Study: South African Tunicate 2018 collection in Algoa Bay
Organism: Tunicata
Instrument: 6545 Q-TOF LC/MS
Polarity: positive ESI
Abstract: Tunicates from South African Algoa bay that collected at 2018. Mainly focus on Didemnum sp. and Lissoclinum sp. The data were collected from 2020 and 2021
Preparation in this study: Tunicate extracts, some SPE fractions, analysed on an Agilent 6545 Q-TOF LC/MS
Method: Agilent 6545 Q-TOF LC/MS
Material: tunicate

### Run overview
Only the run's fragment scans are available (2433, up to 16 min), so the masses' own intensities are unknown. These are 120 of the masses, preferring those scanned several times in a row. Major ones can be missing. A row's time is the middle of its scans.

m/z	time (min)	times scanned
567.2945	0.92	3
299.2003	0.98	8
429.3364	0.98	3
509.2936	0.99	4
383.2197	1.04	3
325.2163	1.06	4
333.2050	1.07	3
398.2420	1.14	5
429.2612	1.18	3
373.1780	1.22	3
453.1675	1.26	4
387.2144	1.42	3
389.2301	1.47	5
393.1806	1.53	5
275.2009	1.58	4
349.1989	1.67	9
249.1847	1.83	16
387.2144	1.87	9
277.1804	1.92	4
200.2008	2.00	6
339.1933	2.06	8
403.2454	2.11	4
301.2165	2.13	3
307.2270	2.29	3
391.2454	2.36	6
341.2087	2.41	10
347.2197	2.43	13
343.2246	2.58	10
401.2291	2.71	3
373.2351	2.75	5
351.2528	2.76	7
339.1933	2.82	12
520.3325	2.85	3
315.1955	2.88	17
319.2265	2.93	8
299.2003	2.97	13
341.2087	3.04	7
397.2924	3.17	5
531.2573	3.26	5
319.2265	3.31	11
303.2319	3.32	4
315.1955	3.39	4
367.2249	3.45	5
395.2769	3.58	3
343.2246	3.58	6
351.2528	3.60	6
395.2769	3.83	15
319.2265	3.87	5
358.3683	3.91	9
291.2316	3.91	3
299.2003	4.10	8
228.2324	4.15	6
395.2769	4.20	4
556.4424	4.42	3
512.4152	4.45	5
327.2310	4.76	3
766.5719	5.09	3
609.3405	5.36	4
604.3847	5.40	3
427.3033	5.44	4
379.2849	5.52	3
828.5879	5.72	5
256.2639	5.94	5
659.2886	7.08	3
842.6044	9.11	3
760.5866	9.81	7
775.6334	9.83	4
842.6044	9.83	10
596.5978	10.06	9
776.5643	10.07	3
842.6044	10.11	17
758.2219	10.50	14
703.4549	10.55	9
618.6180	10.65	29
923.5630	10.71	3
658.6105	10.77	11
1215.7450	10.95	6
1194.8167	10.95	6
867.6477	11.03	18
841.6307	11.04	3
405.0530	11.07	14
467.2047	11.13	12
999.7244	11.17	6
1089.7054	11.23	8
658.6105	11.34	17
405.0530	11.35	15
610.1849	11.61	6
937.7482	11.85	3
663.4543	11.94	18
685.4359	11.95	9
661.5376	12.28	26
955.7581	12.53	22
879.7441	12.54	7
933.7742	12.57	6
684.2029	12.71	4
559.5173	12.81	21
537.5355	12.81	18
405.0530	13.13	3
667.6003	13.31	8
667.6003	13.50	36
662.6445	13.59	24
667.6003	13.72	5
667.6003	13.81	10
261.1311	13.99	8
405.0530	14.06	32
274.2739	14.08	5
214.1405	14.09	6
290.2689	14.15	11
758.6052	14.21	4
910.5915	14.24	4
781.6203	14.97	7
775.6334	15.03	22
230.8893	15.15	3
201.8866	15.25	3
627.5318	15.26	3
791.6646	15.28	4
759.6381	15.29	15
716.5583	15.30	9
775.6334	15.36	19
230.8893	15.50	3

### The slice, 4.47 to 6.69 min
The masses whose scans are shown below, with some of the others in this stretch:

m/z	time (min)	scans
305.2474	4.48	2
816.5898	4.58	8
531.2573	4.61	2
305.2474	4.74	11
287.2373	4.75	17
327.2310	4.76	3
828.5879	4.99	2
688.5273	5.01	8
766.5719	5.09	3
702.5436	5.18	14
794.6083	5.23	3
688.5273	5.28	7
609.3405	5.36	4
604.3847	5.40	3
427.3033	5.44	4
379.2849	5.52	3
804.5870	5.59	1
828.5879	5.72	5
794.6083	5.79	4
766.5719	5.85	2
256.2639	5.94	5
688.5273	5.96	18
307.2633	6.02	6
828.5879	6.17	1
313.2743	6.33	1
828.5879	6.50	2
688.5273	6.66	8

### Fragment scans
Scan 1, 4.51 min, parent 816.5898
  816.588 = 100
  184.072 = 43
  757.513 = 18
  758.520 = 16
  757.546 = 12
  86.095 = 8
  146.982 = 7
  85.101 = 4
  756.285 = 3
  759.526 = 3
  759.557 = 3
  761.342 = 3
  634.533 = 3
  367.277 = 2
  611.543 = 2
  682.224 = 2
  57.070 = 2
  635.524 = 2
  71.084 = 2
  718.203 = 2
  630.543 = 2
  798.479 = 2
Ion formula probably C46H84NNaO7P+.
Peak formulas, by exact mass:
816.588 precursor
758.520 C43H76NaO7P+•
757.546 C44H79NaO6P+ loss of C2H5NO
757.513 C43H75NaO7P+ loss of C3H9N
146.982 C2H5NaO4P+
85.101 C6H13+
57.070 C4H9+

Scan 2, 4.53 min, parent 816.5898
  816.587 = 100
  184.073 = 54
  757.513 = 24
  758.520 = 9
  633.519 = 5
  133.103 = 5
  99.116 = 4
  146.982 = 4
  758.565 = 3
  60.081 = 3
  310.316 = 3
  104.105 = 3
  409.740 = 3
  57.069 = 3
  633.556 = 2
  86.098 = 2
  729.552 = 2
Ion formula probably C46H84NNaO7P+.
Peak formulas, by exact mass:
816.587 precursor
758.520 C43H76NaO7P+•
757.513 C43H75NaO7P+ loss of C3H9N
729.552 C43H79NaO5P+ loss of C3H5NO2
146.982 C2H5NaO4P+
99.116 C7H15+
60.081 C3H10N+

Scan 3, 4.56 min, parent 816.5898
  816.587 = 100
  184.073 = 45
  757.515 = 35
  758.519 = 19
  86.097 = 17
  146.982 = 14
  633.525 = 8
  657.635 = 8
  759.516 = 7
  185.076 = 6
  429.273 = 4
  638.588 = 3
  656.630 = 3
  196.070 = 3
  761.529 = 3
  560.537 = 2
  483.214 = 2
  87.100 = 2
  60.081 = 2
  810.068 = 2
Ion formula probably C46H84NNaO7P+.
Peak formulas, by exact mass:
816.587 precursor
758.519 C43H76NaO7P+•
757.515 C43H75NaO7P+ loss of C3H9N
638.588 C43H76NO2+ loss of C3H8NaO5P
633.525 C43H69O3+
429.273 C21H43NaO5P+
146.982 C2H5NaO4P+
86.097 C5H12N+
60.081 C3H10N+

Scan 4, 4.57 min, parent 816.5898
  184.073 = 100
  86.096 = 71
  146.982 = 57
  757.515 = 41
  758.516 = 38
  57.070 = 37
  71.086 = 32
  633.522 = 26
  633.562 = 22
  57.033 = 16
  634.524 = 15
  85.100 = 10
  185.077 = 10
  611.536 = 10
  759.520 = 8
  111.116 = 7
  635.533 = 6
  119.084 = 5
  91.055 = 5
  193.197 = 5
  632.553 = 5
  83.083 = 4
Ion formula probably C46H84NNaO7P+. Likely class: Glycerophospholipids.
Peak formulas, by exact mass:
757.515 C43H75NaO7P+ loss of C3H9N
633.562 C44H73O2+
611.536 C39H72NaO3+
146.982 C2H5NaO4P+
111.116 C8H15+
91.055 C7H7+
86.096 C5H12N+
71.086 C5H11+
57.070 C4H9+
57.033 C3H5O+

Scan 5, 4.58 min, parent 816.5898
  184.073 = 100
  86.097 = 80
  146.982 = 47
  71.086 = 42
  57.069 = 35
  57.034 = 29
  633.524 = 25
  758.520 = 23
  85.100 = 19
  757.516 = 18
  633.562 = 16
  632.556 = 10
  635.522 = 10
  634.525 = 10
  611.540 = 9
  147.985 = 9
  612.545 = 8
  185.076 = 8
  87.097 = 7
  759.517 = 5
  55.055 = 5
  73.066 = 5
Ion formula probably C46H84NNaO7P+. This scan alone may not settle the call.
Peak formulas, by exact mass:
758.520 C43H76NaO7P+•
757.516 C43H75NaO7P+ loss of C3H9N
633.562 C44H73O2+
146.982 C2H5NaO4P+
86.097 C5H12N+
85.100 C6H13+
73.066 C4H9O+
71.086 C5H11+
57.069 C4H9+
57.034 C3H5O+

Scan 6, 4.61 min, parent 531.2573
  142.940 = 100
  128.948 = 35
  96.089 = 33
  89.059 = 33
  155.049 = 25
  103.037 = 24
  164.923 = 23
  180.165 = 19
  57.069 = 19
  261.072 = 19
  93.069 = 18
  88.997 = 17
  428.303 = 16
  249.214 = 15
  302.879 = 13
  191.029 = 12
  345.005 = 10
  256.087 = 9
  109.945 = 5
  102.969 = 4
Ion formula probably C27H40NaO9+. This scan alone may not settle the call. Some main peaks are unassigned, so the spectrum may be mixed.

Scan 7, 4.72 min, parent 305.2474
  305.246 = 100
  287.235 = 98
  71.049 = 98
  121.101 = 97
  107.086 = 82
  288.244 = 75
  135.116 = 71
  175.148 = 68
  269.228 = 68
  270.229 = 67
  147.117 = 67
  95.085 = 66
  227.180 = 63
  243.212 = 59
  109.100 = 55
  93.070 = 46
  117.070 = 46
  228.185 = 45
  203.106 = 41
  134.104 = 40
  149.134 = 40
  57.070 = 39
Composition C20H33O2+; not identified further.
Peak formulas, by exact mass:
305.246 precursor
288.244 C20H32O+•
243.212 C18H27+ loss of C2H6O2
227.180 C17H23+
175.148 C13H19+ loss of C7H14O2
147.117 C11H15+ loss of C9H18O2
135.116 C10H15+ loss of C10H18O2
121.101 C9H13+ loss of C11H20O2
117.070 C9H9+ loss of C11H24O2
107.086 C8H11+ loss of C12H22O2
95.085 C7H11+
93.070 C7H9+
71.049 C4H7O+
57.070 C4H9+

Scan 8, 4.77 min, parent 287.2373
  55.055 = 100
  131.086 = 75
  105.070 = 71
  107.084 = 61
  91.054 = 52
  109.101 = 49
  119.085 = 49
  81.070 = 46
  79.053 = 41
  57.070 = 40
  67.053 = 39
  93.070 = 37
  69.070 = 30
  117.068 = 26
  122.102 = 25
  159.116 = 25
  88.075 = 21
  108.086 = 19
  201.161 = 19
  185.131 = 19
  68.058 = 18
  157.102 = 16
Composition C20H31O+; not identified further.
Peak formulas, by exact mass:
159.116 C12H15+ loss of C8H16O
157.102 C12H13+ loss of C8H18O
131.086 C10H11+ loss of C10H20O
119.085 C9H11+ loss of C11H20O
109.101 C8H13+ loss of C12H18O
105.070 C8H9+ loss of C12H22O
93.070 C7H9+ loss of C13H22O
91.054 C7H7+ loss of C13H24O
81.070 C6H9+
79.053 C6H7+
69.070 C5H9+
57.070 C4H9+
55.055 C4H7+

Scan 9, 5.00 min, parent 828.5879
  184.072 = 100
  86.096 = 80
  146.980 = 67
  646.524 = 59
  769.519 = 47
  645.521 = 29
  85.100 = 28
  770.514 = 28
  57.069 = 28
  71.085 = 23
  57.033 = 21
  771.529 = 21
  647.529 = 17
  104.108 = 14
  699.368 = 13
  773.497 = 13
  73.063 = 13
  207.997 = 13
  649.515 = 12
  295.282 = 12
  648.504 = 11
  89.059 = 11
Ion formula probably C47H84NNaO7P+. Likely class: Glycerophospholipids.
Peak formulas, by exact mass:
771.529 C44H77NaO7P+ loss of C3H7N
207.997 C3H8NNaO6P+
86.096 C5H12N+
85.100 C6H13+
71.085 C5H11+
57.069 C4H9+
57.033 C3H5O+

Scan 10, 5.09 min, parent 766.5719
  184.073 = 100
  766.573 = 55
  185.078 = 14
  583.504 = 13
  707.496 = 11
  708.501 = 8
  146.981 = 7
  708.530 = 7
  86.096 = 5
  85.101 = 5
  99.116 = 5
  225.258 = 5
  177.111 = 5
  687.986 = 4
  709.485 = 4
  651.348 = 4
Ion formula probably C44H81NO7P+.
Peak formulas, by exact mass:
766.573 precursor
708.530 C41H75NO6P+ loss of C3H6O
225.258 C16H33+
184.073 C5H15NO4P+
99.116 C7H15+
86.096 C5H12N+
85.101 C6H13+

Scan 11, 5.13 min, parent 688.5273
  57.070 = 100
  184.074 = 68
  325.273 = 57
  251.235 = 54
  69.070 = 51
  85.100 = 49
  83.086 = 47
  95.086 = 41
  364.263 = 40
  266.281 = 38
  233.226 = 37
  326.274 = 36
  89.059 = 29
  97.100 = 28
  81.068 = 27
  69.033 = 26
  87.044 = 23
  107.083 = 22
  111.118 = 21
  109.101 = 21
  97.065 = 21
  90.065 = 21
Lipid: PC O-30:2 (C38H74NO7P, [M+H]+).
Peak formulas, by exact mass:
364.263 C25H34NO+
325.273 C20H37O3+
251.235 C17H31O+
233.226 C17H29+
184.074 C5H15NO4P+
111.118 C8H15+
109.101 C8H13+
97.100 C7H13+
97.065 C6H9O+
95.086 C7H11+
87.044 C4H7O2+
85.100 C6H13+
83.086 C6H11+
69.070 C5H9+
69.033 C4H5O+
57.070 C4H9+

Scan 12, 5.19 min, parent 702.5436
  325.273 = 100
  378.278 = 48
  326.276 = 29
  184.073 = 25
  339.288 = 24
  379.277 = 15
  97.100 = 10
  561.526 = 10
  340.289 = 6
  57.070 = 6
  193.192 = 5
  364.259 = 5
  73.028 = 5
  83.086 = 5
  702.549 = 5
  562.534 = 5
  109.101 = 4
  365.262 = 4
Composition C39H77NO7P+; not identified further. Likely class: Glycerophospholipids.
Peak formulas, by exact mass:
702.549 precursor
562.534 C33H73NO3P+ loss of C6H4O4
561.526 C37H69O3+ loss of C2H8NO4P
339.288 C21H39O3+
325.273 C20H37O3+
184.073 C5H15NO4P+
109.101 C8H13+
83.086 C6H11+
73.028 C3H5O2+
57.070 C4H9+

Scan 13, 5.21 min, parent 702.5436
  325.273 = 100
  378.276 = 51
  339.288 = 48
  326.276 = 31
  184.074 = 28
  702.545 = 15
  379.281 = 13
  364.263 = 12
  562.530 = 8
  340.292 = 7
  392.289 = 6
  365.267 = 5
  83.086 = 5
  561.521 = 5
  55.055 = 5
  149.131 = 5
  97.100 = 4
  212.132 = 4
Composition C39H77NO7P+; not identified further.
Peak formulas, by exact mass:
702.545 precursor
562.530 C33H73NO3P+ loss of C6H4O4
561.521 C37H69O3+ loss of C2H8NO4P
378.276 C19H41NO4P+
364.263 C25H34NO+
339.288 C21H39O3+
325.273 C20H37O3+
184.074 C5H15NO4P+
83.086 C6H11+
55.055 C4H7+

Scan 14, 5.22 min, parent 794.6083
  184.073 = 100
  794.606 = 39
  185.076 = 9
C46H85NO7P+; most likely C46H84NO7P as [M+H]+. No structure assigned. Likely class: Glycerophospholipids.
Peak formulas, by exact mass:
794.606 precursor
184.073 C5H15NO4P+

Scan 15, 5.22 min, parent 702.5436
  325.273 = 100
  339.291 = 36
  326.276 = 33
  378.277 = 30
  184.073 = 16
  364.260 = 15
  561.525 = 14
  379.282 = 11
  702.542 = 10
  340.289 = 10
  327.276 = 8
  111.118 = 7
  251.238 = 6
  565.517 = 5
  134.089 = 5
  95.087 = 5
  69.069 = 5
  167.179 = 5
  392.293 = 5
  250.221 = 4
Composition C39H77NO7P+; not identified further.
Peak formulas, by exact mass:
702.542 precursor
565.517 C36H69O4+ loss of C3H8NO3P
561.525 C37H69O3+ loss of C2H8NO4P
392.293 C20H43NO4P+
378.277 C19H41NO4P+
364.260 C18H39NO4P+
339.291 C21H39O3+
325.273 C20H37O3+
184.073 C5H15NO4P+
167.179 C12H23+
111.118 C8H15+
69.069 C5H9+

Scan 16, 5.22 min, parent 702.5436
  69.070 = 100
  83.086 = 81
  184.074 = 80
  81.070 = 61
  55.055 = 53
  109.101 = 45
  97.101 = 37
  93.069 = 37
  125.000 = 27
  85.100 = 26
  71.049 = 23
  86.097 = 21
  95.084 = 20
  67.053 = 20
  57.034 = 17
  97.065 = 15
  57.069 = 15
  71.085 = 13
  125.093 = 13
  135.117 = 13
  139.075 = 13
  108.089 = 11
Composition C39H77NO7P+; not identified further.
Peak formulas, by exact mass:
184.074 C5H15NO4P+
139.075 C8H11O2+
135.117 C10H15+
125.000 C2H6O4P+
109.101 C8H13+
97.101 C7H13+
97.065 C6H9O+
93.069 C7H9+
86.097 C5H12N+
85.100 C6H13+
83.086 C6H11+
81.070 C6H9+
71.085 C5H11+
71.049 C4H7O+
69.070 C5H9+
67.053 C5H7+
57.069 C4H9+
57.034 C3H5O+
55.055 C4H7+

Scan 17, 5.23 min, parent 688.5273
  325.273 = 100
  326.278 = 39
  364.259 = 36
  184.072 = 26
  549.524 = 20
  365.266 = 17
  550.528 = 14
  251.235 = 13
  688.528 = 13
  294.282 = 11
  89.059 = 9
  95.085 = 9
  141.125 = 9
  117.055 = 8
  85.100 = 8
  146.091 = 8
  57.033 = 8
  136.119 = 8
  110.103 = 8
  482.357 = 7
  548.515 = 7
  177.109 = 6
Composition C38H75NO7P+; not identified further. Likely class: Glycerophospholipids.
Peak formulas, by exact mass:
688.528 precursor
549.524 C36H69O3+ loss of C2H6NO4P
548.515 C32H71NO3P+ loss of C6H4O4
364.259 C18H39NO4P+
325.273 C20H37O3+
117.055 C5H9O3+
95.085 C7H11+
85.100 C6H13+
57.033 C3H5O+

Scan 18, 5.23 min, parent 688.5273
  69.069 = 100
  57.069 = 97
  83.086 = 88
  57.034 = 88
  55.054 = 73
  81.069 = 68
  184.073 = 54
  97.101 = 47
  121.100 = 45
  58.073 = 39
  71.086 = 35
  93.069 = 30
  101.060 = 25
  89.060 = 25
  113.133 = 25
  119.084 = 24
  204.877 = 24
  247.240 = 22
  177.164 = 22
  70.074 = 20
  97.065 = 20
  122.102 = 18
ether phosphatidylcholine; PC O-30:2; C38H74NO7P; [M+H]+.
Peak formulas, by exact mass:
184.073 C5H15NO4P+
177.164 C13H21+
113.133 C8H17+
101.060 C5H9O2+
97.101 C7H13+
97.065 C6H9O+
93.069 C7H9+
83.086 C6H11+
81.069 C6H9+
71.086 C5H11+
69.069 C5H9+
57.069 C4H9+
57.034 C3H5O+
55.054 C4H7+

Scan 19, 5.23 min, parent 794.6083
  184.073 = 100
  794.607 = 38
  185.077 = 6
C46H85NO7P+; most likely C46H84NO7P as [M+H]+. No structure assigned.
Peak formulas, by exact mass:
794.607 precursor
184.073 C5H15NO4P+

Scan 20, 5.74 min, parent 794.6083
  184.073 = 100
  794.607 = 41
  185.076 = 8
C46H85NO7P+; most likely C46H84NO7P as [M+H]+. No structure assigned. Likely class: Glycerophospholipids.
Peak formulas, by exact mass:
794.607 precursor
184.073 C5H15NO4P+

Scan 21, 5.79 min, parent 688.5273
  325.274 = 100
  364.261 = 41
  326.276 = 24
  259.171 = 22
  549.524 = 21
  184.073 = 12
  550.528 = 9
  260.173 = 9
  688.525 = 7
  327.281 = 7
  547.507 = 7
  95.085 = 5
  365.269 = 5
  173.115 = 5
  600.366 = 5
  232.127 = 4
Composition C38H75NO7P+; not identified further. Likely class: Glycerophospholipids.
Peak formulas, by exact mass:
688.525 precursor
549.524 C36H69O3+ loss of C2H6NO4P
547.507 C36H67O3+ loss of C2H8NO4P
365.269 C22H37O4+
364.261 C18H39NO4P+
325.274 C20H37O3+
184.073 C5H15NO4P+
95.085 C7H11+

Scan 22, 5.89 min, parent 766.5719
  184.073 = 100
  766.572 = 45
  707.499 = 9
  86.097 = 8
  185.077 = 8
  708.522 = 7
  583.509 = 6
Composition C44H81NO7P+; not identified further.
Peak formulas, by exact mass:
766.572 precursor
707.499 C41H72O7P+ loss of C3H9N
583.509 C39H67O3+ loss of C5H14NO4P
184.073 C5H15NO4P+
86.097 C5H12N+

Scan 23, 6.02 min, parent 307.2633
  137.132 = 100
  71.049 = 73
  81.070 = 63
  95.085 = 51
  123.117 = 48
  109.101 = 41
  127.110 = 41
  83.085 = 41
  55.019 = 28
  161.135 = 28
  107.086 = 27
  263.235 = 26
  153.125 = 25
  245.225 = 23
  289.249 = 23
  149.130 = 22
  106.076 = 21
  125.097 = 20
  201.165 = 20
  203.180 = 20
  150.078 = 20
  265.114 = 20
Composition C20H35O2+; not identified further.
Peak formulas, by exact mass:
263.235 C18H31O+ loss of C2H4O
245.225 C18H29+ loss of C2H6O2
203.180 C15H23+ loss of C5H12O2
137.132 C10H17+ loss of C10H18O2
125.097 C8H13O+ loss of C12H22O
123.117 C9H15+ loss of C11H20O2
109.101 C8H13+ loss of C12H22O2
107.086 C8H11+
95.085 C7H11+
83.085 C6H11+
81.070 C6H9+
71.049 C4H7O+

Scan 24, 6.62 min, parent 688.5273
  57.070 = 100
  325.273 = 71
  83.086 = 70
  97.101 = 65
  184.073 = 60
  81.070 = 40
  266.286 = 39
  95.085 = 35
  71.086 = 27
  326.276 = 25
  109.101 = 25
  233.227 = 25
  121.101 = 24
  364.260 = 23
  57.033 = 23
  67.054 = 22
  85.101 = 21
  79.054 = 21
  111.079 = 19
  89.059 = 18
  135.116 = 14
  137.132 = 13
ether phosphatidylcholine; PC O-30:2; C38H74NO7P; [M+H]+.
Peak formulas, by exact mass:
364.260 C18H39NO4P+
325.273 C20H37O3+
233.227 C17H29+
184.073 C5H15NO4P+
137.132 C10H17+
135.116 C10H15+
121.101 C9H13+
111.079 C7H11O+
109.101 C8H13+
97.101 C7H13+
95.085 C7H11+
85.101 C6H13+
83.086 C6H11+
81.070 C6H9+
79.054 C6H7+
71.086 C5H11+
67.054 C5H7+
57.070 C4H9+
57.033 C3H5O+

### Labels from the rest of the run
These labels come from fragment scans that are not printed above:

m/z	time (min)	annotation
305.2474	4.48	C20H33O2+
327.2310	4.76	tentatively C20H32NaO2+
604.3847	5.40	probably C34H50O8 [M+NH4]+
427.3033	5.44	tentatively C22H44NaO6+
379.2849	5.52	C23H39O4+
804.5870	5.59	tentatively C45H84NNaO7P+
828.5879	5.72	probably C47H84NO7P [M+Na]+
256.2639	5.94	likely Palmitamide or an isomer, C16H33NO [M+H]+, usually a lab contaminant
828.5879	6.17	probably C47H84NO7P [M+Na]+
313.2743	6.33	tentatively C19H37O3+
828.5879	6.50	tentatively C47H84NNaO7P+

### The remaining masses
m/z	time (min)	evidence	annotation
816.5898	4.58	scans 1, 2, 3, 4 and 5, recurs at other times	tentatively C46H84NNaO7P+ (perhaps background, or a peak's tail)
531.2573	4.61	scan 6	tentatively C27H40NaO9+ (the spectrum may be mixed)
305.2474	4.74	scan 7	C20H33O2+
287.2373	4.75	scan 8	C20H31O+
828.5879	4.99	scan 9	tentatively C47H84NNaO7P+
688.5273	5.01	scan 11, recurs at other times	PC O-30:2, C38H74NO7P [M+H]+ (perhaps background, or a peak's tail)
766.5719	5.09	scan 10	tentatively C44H81NO7P+
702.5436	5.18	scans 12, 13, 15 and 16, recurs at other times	C39H77NO7P+ (perhaps background, or a peak's tail)
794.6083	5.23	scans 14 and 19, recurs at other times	probably C46H84NO7P [M+H]+ (perhaps background, or a peak's tail)
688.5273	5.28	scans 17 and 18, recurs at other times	PC O-30:2, C38H74NO7P [M+H]+ (perhaps background, or a peak's tail)
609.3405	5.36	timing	probably [M+Na]+ of the molecule that gives 604.3847 (C34H50O8)
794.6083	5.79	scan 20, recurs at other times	probably C46H84NO7P [M+H]+ (perhaps background, or a peak's tail)
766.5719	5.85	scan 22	C44H81NO7P+
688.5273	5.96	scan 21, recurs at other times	C38H75NO7P+ (perhaps background, or a peak's tail)
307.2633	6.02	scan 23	C20H35O2+
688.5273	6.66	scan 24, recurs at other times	PC O-30:2, C38H74NO7P [M+H]+ (perhaps background, or a peak's tail)

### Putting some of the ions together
- At 5.40 min, 2 masses probably come from one molecule, C34H50O8: 604.3847 [M+NH4]+ and 609.3405 [M+Na]+.